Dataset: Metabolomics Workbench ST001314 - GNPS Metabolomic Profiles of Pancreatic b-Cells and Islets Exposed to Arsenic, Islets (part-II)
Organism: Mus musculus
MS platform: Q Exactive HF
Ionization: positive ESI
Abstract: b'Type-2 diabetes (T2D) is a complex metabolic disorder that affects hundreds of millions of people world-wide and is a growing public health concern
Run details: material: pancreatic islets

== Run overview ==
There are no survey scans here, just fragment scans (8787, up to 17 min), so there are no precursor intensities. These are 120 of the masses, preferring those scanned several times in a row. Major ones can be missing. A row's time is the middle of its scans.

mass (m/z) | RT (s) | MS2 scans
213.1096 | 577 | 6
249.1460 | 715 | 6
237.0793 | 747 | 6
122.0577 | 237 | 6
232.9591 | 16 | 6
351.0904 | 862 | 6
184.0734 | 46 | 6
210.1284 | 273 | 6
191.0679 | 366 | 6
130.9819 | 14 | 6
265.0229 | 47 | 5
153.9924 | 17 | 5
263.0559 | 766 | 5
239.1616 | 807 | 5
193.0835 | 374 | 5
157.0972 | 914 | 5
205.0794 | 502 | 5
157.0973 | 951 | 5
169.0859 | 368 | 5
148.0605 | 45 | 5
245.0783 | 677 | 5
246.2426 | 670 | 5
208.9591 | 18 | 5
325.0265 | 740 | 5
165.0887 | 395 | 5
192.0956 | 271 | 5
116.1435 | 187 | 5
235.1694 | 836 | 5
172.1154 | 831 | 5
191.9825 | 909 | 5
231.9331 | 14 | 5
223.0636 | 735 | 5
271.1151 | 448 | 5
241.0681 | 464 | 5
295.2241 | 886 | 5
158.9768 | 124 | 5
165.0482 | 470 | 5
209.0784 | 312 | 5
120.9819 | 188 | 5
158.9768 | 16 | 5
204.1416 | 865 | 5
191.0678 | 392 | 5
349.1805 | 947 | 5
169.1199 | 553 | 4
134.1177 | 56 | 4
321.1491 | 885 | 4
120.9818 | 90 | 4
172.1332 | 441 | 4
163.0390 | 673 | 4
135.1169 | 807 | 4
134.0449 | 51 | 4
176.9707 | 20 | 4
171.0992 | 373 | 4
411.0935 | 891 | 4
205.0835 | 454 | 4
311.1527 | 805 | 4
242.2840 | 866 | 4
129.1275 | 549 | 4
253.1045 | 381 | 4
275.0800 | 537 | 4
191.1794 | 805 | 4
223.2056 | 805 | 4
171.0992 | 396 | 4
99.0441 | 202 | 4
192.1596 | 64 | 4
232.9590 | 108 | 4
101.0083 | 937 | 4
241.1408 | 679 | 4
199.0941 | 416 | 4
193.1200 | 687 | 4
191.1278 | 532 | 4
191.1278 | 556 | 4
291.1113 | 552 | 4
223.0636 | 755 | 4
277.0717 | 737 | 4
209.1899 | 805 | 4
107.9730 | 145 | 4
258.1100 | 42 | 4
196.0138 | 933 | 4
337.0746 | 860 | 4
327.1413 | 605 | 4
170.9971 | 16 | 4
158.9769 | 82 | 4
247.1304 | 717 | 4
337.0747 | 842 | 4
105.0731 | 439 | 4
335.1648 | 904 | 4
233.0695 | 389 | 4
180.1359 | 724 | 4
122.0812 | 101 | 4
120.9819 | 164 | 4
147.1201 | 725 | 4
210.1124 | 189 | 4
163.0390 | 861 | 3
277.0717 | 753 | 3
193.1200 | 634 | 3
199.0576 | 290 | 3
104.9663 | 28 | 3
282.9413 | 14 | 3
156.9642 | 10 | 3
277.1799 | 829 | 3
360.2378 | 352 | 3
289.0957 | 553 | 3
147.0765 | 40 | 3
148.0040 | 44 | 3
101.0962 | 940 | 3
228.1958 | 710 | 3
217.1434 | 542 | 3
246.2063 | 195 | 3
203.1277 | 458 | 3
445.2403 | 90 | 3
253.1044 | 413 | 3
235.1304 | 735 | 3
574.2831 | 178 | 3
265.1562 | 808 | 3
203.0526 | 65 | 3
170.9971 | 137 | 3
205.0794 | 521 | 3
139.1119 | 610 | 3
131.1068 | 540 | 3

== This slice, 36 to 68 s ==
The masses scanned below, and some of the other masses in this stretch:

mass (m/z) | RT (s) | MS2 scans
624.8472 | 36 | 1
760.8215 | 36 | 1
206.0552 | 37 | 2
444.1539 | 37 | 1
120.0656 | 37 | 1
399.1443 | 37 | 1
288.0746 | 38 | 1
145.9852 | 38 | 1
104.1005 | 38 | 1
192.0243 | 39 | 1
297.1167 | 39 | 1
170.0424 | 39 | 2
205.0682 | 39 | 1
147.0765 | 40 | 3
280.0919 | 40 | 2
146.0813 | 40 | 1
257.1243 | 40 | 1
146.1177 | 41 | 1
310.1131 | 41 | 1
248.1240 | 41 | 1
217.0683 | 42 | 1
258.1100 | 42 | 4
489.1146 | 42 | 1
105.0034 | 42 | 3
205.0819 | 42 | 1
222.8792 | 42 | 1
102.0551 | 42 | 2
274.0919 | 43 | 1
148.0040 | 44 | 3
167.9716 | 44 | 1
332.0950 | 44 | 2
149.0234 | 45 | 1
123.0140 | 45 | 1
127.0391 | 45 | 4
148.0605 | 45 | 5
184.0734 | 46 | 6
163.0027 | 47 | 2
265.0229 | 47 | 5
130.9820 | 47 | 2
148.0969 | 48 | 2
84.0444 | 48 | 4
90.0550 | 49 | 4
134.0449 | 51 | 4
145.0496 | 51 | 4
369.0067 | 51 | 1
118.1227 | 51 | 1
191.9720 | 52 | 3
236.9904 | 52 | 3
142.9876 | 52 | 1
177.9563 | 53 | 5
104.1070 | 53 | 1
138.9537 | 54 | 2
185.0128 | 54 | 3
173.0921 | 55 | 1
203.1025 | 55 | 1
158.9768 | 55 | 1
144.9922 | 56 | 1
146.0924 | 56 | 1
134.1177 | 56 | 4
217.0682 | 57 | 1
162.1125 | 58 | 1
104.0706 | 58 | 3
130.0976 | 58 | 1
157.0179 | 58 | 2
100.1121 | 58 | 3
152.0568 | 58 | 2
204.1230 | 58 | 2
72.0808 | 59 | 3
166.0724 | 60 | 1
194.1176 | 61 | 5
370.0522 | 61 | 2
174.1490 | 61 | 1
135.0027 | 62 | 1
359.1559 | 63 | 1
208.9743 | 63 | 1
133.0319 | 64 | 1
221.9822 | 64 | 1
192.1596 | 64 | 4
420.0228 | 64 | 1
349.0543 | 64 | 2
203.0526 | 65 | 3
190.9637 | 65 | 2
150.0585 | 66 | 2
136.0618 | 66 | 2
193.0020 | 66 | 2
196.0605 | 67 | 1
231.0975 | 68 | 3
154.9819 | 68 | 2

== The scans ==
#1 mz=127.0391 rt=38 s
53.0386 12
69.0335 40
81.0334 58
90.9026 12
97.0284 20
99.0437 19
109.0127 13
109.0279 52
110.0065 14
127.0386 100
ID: Composition C6H7O3+; not identified further. Estimated probability 1.00.
Annotated peaks:
- 53.0386 = C4H5+ loss of C2H2O3
- 69.0335 = C4H5O+ loss of C2H2O2
- 81.0334 = C5H5O+ loss of CH2O2
- 97.0284 = C5H5O2+ loss of CH2O
- 99.0437 = C5H7O2+ loss of CO
- 109.0279 = C6H5O2+ loss of H2O
- 127.0386 = precursor

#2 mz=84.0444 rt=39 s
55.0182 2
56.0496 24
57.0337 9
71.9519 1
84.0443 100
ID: Composition C4H6NO+; not identified further. Possibly formed in the source. Estimated probability 1.00.
Annotated peaks:
- 55.0182 = C3H3O+ loss of CH3N
- 56.0496 = C3H6N+ loss of CO
- 57.0337 = C3H5O+ loss of HCN
- 84.0443 = precursor

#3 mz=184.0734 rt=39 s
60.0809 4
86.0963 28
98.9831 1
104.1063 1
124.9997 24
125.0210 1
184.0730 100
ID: Composition C5H15NO4P+; not identified further. Possibly formed in the source. Estimated probability 1.00.
Annotated peaks:
- 60.0809 = C3H10N+
- 86.0963 = C5H12N+ loss of H3PO4
- 124.9997 = C2H6O4P+ loss of C3H9N
- 184.0730 = precursor

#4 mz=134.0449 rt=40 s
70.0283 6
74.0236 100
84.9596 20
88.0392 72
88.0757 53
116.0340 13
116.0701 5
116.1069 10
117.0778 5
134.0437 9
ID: Aspartic acid, NC(CC(=O)O)C(=O)O; C4H7NO4, [M+H]+. No standard was run. Estimated probability 0.94. Class: Carboxylic acids and derivatives.
Annotated peaks:
- 70.0283 = C3H4NO+ loss of CH2O2 + H2O
- 74.0236 = C2H4NO2+ loss of C2H4O2
- 88.0392 = C3H6NO2+ loss of CH2O2
- 116.0340 = C4H6NO3+ loss of H2O
- 134.0437 = precursor
Possible structures for C4H7NO4 [M+H]+ (probability):
- Aspartic acid, NC(CC(=O)O)C(=O)O (0.94)
- other (0.06)

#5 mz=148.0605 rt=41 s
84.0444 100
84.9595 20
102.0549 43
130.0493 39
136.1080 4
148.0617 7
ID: glutamic acid, NC(CCC(=O)O)C(=O)O; C5H9NO4, [M+H]+. No standard was run. Estimated probability 0.92. Class: Carboxylic acids and derivatives.
Annotated peaks:
- 84.0444 = C4H6NO+ loss of CH2O2 + H2O
- 102.0549 = C4H8NO2+ loss of CH2O2
- 130.0493 = C5H8NO3+ loss of H2O
- 148.0617 = precursor
Possible structures for C5H9NO4 [M+H]+ (probability):
- glutamic acid, NC(CCC(=O)O)C(=O)O (0.92)
- other (0.08)

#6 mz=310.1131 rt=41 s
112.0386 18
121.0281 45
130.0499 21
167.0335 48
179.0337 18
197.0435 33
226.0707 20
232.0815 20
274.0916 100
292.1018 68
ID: Neutral formula C11H19NO9 ([M+H]+); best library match N-acetylneuraminate, SMILES C(O)(C(O)CO)C1OC(O)(C(=O)O)CC(O)C1NC(C)=O. The isomer Aceneuramic acid (CC(=O)NC(C(O)CC(=O)C(=O)O)C(O)C(O)C(O)CO) fits about as well. Class: Organic oxygen compounds > Organooxygen compounds.
Annotated peaks:
- 112.0386 = C5H6NO2+
- 121.0281 = C7H5O2+
- 130.0499 = C5H8NO3+
- 167.0335 = C8H7O4+
- 179.0337 = C9H7O4+
- 197.0435 = C9H9O5+
- 226.0707 = C10H12NO5+
- 232.0815 = C9H14NO6+ loss of C2H6O3
- 274.0916 = C11H16NO7+ loss of 2 H2O
- 292.1018 = C11H18NO8+ loss of H2O

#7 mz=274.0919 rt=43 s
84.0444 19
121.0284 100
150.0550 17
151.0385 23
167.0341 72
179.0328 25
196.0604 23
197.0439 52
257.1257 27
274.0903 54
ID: Elutes with scan 6, and together they fit one molecule, C11H19NO9, as [M+H]+ there and [M+H-2H2O]+ here. The ion is then C11H16NO7+.
Annotated peaks:
- 84.0444 = C4H6NO+
- 121.0284 = C7H5O2+
- 150.0550 = C8H8NO2+
- 151.0385 = C8H7O3+
- 167.0341 = C8H7O4+
- 179.0328 = C9H7O4+
- 196.0604 = C9H10NO4+ loss of C2H6O3
- 197.0439 = C9H9O5+ loss of C2H7NO2
- 274.0903 = precursor

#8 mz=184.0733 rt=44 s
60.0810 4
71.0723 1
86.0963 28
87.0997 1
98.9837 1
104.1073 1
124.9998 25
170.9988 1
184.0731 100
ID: Composition C5H15NO4P+; not identified further. Possibly formed in the source. Estimated probability 1.00.
Annotated peaks:
- 60.0810 = C3H10N+
- 86.0963 = C5H12N+ loss of H3PO4
- 124.9998 = C2H6O4P+ loss of C3H9N
- 184.0731 = precursor

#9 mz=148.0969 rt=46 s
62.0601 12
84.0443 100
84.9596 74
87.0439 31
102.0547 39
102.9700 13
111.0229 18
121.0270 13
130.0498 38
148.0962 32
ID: Composition C6H14NO3+; not identified further. Estimated probability 0.96.
Annotated peaks:
- 62.0601 = C2H8NO+ loss of C4H6O2
- 84.0443 = C4H6NO+
- 87.0439 = C4H7O2+ loss of C2H7NO
- 102.0547 = C4H8NO2+ loss of C2H6O
- 148.0962 = precursor

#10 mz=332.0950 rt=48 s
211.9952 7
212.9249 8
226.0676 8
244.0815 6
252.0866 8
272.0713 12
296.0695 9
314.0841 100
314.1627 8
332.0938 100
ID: Appears at about the same time as scan 6, and the two masses fit one molecule, C11H19NO9, as [M+H]+ there and [M+Na]+ here. N-acetylneuraminate, C11H19NO9, [M+Na]+, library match (level 2). SMILES CC(=O)NC1C(O)CC(O)(C(=O)O)OC1C(O)C(O)CO. Belongs to Organic oxygen compounds > Organooxygen compounds.
Annotated peaks:
- 226.0676 = C8H13NNaO5+
- 244.0815 = C10H14NO6+
- 314.0841 = C11H17NNaO8+ loss of H2O
- 332.0938 = precursor

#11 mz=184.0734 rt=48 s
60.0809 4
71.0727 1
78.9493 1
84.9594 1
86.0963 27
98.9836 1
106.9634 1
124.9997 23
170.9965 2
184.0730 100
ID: Putatively Phosphocholine (C5H14NO4P, [M+H]+): [N+](C)(C)(C)CCOP(=O)([O-])O. Belongs to Organic nitrogen compounds > Organonitrogen compounds.
Annotated peaks:
- 60.0809 = C3H10N+ protonated trimethylamine
- 86.0963 = C5H12N+ loss of H3PO4
- 98.9836 = H4O4P+ loss of C5H11N
- 124.9997 = C2H6O4P+ loss of C3H9N
- 184.0730 = precursor

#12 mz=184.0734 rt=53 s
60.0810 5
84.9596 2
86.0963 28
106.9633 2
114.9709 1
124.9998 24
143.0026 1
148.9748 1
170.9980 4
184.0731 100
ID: C5H14NO4P, seen as [M+H]+. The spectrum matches Phosphocholine, C[N+](C)(C)CCOP(=O)([O-])O (MSI level 2). Belongs to Organonitrogen compounds.
Annotated peaks:
- 60.0810 = C3H10N+ protonated trimethylamine
- 86.0963 = C5H12N+ loss of H3PO4
- 124.9998 = C2H6O4P+ loss of C3H9N
- 184.0731 = precursor

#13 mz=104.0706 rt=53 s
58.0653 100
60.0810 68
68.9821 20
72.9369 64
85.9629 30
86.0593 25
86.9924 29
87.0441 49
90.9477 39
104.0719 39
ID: C4H10NO2+; most likely C4H9NO2 as [M+H]+. No structure assigned. Estimated probability 0.92.
Annotated peaks:
- 58.0653 = C3H8N+ loss of CH2O2
- 60.0810 = C3H10N+ loss of CO2
- 86.0593 = C4H8NO+ loss of H2O
- 87.0441 = C4H7O2+ loss of NH3
Possible structures for C4H9NO2 [M+H]+ (probability):
- 2-aminobutyric acid, CCC(N)C(=O)O (0.24)
- Dimethylglycine, CN(C)CC(=O)O (0.05)
- other (0.71)

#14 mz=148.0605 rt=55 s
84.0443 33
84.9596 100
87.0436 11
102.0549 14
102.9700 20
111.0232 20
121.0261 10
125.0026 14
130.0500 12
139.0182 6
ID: Composition C5H10NO4+; not identified further. Much of the strong signal is not assigned to this ion.

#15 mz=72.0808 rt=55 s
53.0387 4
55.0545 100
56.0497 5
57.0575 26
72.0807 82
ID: Composition C4H10N+; not identified further. Estimated probability 1.00.
Annotated peaks:
- 55.0545 = C4H7+ loss of NH3
- 56.0497 = C3H6N+ loss of CH4
- 72.0807 = precursor

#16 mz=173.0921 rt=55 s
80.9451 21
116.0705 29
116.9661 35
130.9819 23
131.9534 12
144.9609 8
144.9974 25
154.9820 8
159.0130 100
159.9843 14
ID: Ion formula probably C7H13N2O3+. Much of the strong signal is not assigned to this ion.

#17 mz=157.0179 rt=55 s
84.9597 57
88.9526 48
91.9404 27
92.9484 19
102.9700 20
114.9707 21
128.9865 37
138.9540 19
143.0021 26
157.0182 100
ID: Likely inorganic or metal-containing ion. Estimated probability 0.80.

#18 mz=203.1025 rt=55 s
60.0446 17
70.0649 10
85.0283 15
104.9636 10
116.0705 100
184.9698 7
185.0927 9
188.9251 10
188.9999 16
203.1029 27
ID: Tentatively Ser-Pro, NC(CO)C(=O)N1CCCC1C(=O)O or a related isomer (C8H14N2O4, [M+H]+). Estimated probability 0.65. Class: Carboxylic acids and derivatives.
Annotated peaks:
- 60.0446 = C2H6NO+
- 70.0649 = C4H8N+
- 85.0283 = C4H5O2+
- 116.0705 = C5H10NO2+ loss of C3H5NO2
- 185.0927 = C8H13N2O3+ loss of H2O
- 203.1029 = precursor

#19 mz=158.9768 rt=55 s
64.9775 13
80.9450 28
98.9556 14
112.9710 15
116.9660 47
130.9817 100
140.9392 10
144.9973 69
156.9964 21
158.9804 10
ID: Likely inorganic or metal-containing ion. Estimated probability 0.80.

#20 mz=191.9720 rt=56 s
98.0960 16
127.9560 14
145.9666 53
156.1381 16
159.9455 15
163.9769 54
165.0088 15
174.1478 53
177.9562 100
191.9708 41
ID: Likely inorganic or metal-containing ion. Estimated probability 0.80.

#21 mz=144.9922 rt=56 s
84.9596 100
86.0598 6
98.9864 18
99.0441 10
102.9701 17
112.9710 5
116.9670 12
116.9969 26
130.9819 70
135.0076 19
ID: Likely inorganic or metal-containing ion. Estimated probability 0.80.

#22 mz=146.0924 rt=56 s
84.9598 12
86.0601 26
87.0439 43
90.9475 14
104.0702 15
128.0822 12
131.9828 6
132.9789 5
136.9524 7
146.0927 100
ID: Tentatively 4-guanidinobutanoic acid, NC(N)=NCCCC(=O)O (C5H11N3O2, [M+H]+). Estimated probability 0.55. Class: Carboxylic acids and derivatives.
Annotated peaks:
- 86.0601 = C4H8NO+ loss of CH4N2O
- 87.0439 = C4H7O2+ loss of CH5N3
- 104.0702 = C4H10NO2+ loss of CH2N2
- 128.0822 = C5H10N3O+ loss of H2O
- 146.0927 = precursor
Possible structures for C5H11N3O2 [M+H]+ (probability):
- 4-guanidinobutanoic acid, NC(N)=NCCCC(=O)O (0.55)
- 4-(hydrazinylmethylideneamino)butanoic acid, NN=CNCCCC(=O)O (0.20)
- other (0.25)

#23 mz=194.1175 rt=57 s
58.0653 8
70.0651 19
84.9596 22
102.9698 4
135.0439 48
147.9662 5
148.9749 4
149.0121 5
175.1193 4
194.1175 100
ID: Composition C11H16NO2+; not identified further. Estimated probability 1.00.
Annotated peaks:
- 58.0653 = C3H8N+
- 70.0651 = C4H8N+
- 135.0439 = C8H7O2+ loss of C3H9N
- 194.1175 = precursor
Possible structures for C11H16NO2 [M]+ (probability):
- (4-carboxyphenyl)methyl-trimethylazanium, C[N+](C)(C)Cc1ccc(C(=O)O)cc1 (0.52)
- (3-carboxyphenyl)methyl-trimethylazanium, C[N+](C)(C)Cc1cccc(C(=O)O)c1 (0.05)
- other (0.43)

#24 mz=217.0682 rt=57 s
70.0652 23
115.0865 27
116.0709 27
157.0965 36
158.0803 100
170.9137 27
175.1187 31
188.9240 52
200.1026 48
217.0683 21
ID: No confident formula. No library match.

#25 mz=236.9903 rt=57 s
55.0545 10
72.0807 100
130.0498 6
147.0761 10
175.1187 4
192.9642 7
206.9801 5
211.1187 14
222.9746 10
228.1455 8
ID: Likely inorganic or metal-containing ion. This scan alone may not settle the call. Estimated probability 0.78.

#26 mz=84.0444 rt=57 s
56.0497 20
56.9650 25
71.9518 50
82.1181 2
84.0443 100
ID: Composition C4H6NO+; not identified further. This ion alone may not settle the call.

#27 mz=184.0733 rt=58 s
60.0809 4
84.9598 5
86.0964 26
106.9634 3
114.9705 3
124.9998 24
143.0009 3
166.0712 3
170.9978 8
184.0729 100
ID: Composition C5H15NO4P+; not identified further. Estimated probability 1.00. Class: Organonitrogen compounds.
Annotated peaks:
- 60.0809 = C3H10N+
- 86.0964 = C5H12N+ loss of H3PO4
- 124.9998 = C2H6O4P+ loss of C3H9N
- 184.0729 = precursor

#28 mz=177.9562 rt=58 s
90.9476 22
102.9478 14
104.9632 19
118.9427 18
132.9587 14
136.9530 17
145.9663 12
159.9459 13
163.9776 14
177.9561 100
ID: Likely inorganic or metal-containing ion. Estimated probability 0.80.

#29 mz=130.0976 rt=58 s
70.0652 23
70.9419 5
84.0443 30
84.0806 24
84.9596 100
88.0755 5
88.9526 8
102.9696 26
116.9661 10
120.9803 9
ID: Ion formula probably C5H12N3O+. Much of the strong signal is not assigned to this ion.

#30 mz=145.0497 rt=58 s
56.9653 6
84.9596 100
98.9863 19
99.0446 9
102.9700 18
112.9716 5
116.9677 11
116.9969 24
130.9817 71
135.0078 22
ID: Ion formula probably C6H9O4+. Much of the strong signal is not assigned to this ion.

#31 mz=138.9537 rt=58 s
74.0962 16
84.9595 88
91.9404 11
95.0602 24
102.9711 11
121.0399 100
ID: Likely inorganic or metal-containing ion. This scan alone may not settle the call. Estimated probability 0.78.

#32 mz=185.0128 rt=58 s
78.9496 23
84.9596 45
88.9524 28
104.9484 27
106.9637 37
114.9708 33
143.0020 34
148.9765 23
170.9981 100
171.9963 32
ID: Likely inorganic or metal-containing ion. Estimated probability 0.80.

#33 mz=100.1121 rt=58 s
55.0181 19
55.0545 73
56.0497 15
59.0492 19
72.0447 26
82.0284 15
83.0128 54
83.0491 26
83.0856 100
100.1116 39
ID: C6H14N+; most likely C6H13N as [M+H]+. No structure assigned. Estimated probability 0.97. Class: Organonitrogen compounds.
Annotated peaks:
- 55.0545 = C4H7+ loss of C2H7N
- 56.0497 = C3H6N+ loss of C3H8
- 83.0856 = C6H11+ loss of NH3
- 100.1116 = precursor
Possible structures for C6H13N [M+H]+ (probability):
- Cyclohexylamine, NC1CCCCC1 (0.40)
- other (0.60)

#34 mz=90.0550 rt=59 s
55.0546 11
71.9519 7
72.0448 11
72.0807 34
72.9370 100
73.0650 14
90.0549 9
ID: C3H8NO2+; most likely C3H7NO2 as [M+H]+. No structure assigned. Much of the strong signal is not assigned to this ion.

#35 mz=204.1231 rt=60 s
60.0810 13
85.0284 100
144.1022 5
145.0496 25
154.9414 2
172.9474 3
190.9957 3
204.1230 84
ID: Putatively Acetylcarnitine (C9H18NO4, [M]+): CC(=O)OC(CC(=O)O)C[N+](C)(C)C. Compound class: Lipids and lipid-like molecules > Fatty Acyls.
Annotated peaks:
- 60.0810 = C3H10N+ protonated trimethylamine
- 85.0284 = C4H5O2+ acylcarnitine marker
- 144.1022 = C7H14NO2+ loss of C2H4O2
- 145.0496 = C6H9O4+ loss of C3H9N
- 204.1230 = precursor

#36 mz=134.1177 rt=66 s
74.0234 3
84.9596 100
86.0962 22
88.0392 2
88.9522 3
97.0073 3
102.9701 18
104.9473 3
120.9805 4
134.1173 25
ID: Composition C6H16NO2+; not identified further. Much of the strong signal is not assigned to this ion.

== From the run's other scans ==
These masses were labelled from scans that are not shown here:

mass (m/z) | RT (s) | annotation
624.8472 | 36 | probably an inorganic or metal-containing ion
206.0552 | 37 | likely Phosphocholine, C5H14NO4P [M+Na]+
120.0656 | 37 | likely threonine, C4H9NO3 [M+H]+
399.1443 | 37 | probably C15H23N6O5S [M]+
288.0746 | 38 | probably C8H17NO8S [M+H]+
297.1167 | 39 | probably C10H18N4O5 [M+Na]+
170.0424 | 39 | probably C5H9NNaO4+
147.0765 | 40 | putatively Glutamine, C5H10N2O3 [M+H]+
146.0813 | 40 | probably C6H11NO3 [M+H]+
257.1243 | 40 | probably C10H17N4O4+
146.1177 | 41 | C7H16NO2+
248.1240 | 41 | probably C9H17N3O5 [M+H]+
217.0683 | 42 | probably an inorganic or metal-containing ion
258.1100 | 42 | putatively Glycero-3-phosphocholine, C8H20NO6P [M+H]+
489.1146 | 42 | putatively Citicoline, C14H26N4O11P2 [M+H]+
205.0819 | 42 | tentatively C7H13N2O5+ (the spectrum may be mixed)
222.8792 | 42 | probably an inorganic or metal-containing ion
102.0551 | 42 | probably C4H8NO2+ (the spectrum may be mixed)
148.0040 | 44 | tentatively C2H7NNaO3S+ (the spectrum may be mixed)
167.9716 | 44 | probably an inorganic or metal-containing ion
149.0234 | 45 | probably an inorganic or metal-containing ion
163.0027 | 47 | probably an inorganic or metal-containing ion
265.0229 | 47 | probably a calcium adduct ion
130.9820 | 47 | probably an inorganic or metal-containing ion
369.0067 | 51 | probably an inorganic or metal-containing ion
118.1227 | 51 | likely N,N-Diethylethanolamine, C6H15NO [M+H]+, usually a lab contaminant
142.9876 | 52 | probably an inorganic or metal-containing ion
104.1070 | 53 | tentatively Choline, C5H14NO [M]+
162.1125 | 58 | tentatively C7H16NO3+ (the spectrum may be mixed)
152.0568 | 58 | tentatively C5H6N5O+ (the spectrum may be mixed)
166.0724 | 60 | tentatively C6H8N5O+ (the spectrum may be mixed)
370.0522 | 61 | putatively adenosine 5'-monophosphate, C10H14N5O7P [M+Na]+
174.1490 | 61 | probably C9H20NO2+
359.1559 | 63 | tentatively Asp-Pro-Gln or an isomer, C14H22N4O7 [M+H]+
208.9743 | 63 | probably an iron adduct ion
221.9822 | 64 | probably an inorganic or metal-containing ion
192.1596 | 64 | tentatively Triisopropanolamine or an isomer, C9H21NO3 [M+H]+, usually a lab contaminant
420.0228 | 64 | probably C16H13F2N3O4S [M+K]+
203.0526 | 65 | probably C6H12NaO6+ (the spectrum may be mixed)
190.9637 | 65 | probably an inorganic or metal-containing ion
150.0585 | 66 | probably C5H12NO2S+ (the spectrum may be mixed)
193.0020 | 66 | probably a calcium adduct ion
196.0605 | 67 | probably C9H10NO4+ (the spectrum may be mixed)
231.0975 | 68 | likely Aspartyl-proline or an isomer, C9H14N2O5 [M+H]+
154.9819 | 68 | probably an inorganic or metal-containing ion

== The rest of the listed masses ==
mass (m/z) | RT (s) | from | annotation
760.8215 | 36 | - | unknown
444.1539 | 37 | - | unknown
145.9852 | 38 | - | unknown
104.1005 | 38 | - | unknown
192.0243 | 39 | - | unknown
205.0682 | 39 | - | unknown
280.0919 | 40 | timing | probably [M+Na]+ of the molecule that gives 258.1100 (putatively Glycero-3-phosphocholine)
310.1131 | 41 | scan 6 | putatively N-acetylneuraminate or an isomer, C11H19NO9 [M+H]+
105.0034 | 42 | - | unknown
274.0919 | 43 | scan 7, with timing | probably [M+H-2H2O]+ of the molecule that gives 310.1131 (putatively N-acetylneuraminate or an isomer)
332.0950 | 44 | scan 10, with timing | probably [M+Na]+ of the molecule that gives 310.1131 (putatively N-acetylneuraminate or an isomer)
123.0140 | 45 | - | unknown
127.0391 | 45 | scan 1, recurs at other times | C6H7O3+ (perhaps background, or a peak's tail)
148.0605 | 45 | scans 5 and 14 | glutamic acid, C5H9NO4 [M+H]+
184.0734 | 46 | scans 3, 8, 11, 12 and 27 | putatively Phosphocholine, C5H14NO4P [M+H]+
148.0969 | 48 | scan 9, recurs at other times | C6H14NO3+ (perhaps background, or a peak's tail)
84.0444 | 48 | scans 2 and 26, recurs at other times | C4H6NO+ (perhaps background, or a peak's tail)
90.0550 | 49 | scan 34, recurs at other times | probably C3H7NO2 [M+H]+ (the spectrum may be mixed) (perhaps background, or a peak's tail)
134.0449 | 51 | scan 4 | Aspartic acid, C4H7NO4 [M+H]+
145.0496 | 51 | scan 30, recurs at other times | tentatively C6H9O4+ (the spectrum may be mixed) (perhaps background, or a peak's tail)
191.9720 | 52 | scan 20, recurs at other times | probably an inorganic or metal-containing ion (perhaps background, or a peak's tail)
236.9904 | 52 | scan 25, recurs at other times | probably an inorganic or metal-containing ion (perhaps background, or a peak's tail)
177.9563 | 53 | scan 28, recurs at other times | probably an inorganic or metal-containing ion (perhaps background, or a peak's tail)
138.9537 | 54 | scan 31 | probably an inorganic or metal-containing ion
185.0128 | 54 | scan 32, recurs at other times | probably an inorganic or metal-containing ion (perhaps background, or a peak's tail)
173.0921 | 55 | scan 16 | tentatively C7H13N2O3+ (the spectrum may be mixed)
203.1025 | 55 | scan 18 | tentatively Ser-Pro or an isomer, C8H14N2O4 [M+H]+
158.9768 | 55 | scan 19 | probably an inorganic or metal-containing ion
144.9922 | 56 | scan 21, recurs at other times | probably an inorganic or metal-containing ion (perhaps background, or a peak's tail)
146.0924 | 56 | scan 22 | tentatively 4-guanidinobutanoic acid, C5H11N3O2 [M+H]+
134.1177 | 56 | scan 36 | probably C6H16NO2+ (the spectrum may be mixed)
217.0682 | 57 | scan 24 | unknown
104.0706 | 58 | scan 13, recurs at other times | probably C4H9NO2 [M+H]+ (perhaps background, or a peak's tail)
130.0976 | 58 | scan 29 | tentatively C5H12N3O+ (the spectrum may be mixed)
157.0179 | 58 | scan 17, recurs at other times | probably an inorganic or metal-containing ion (perhaps background, or a peak's tail)
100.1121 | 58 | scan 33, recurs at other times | probably C6H13N [M+H]+ (perhaps background, or a peak's tail)
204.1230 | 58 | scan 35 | putatively Acetylcarnitine, C9H18NO4 [M]+
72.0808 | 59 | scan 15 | C4H10N+
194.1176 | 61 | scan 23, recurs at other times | C11H16NO2+ (perhaps background, or a peak's tail)
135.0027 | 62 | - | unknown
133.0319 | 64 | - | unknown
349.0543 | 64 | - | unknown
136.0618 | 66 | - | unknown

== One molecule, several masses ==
- At 41 s, 3 masses probably come from one molecule, putatively N-acetylneuraminate or an isomer (C11H19NO9): 310.1131 [M+H]+, 332.0950 [M+Na]+ and 274.0919 [M+H-2H2O]+.
- At 42 s, 2 masses probably come from one molecule, putatively Glycero-3-phosphocholine (C8H20NO6P): 258.1100 [M+H]+ and 280.0919 [M+Na]+.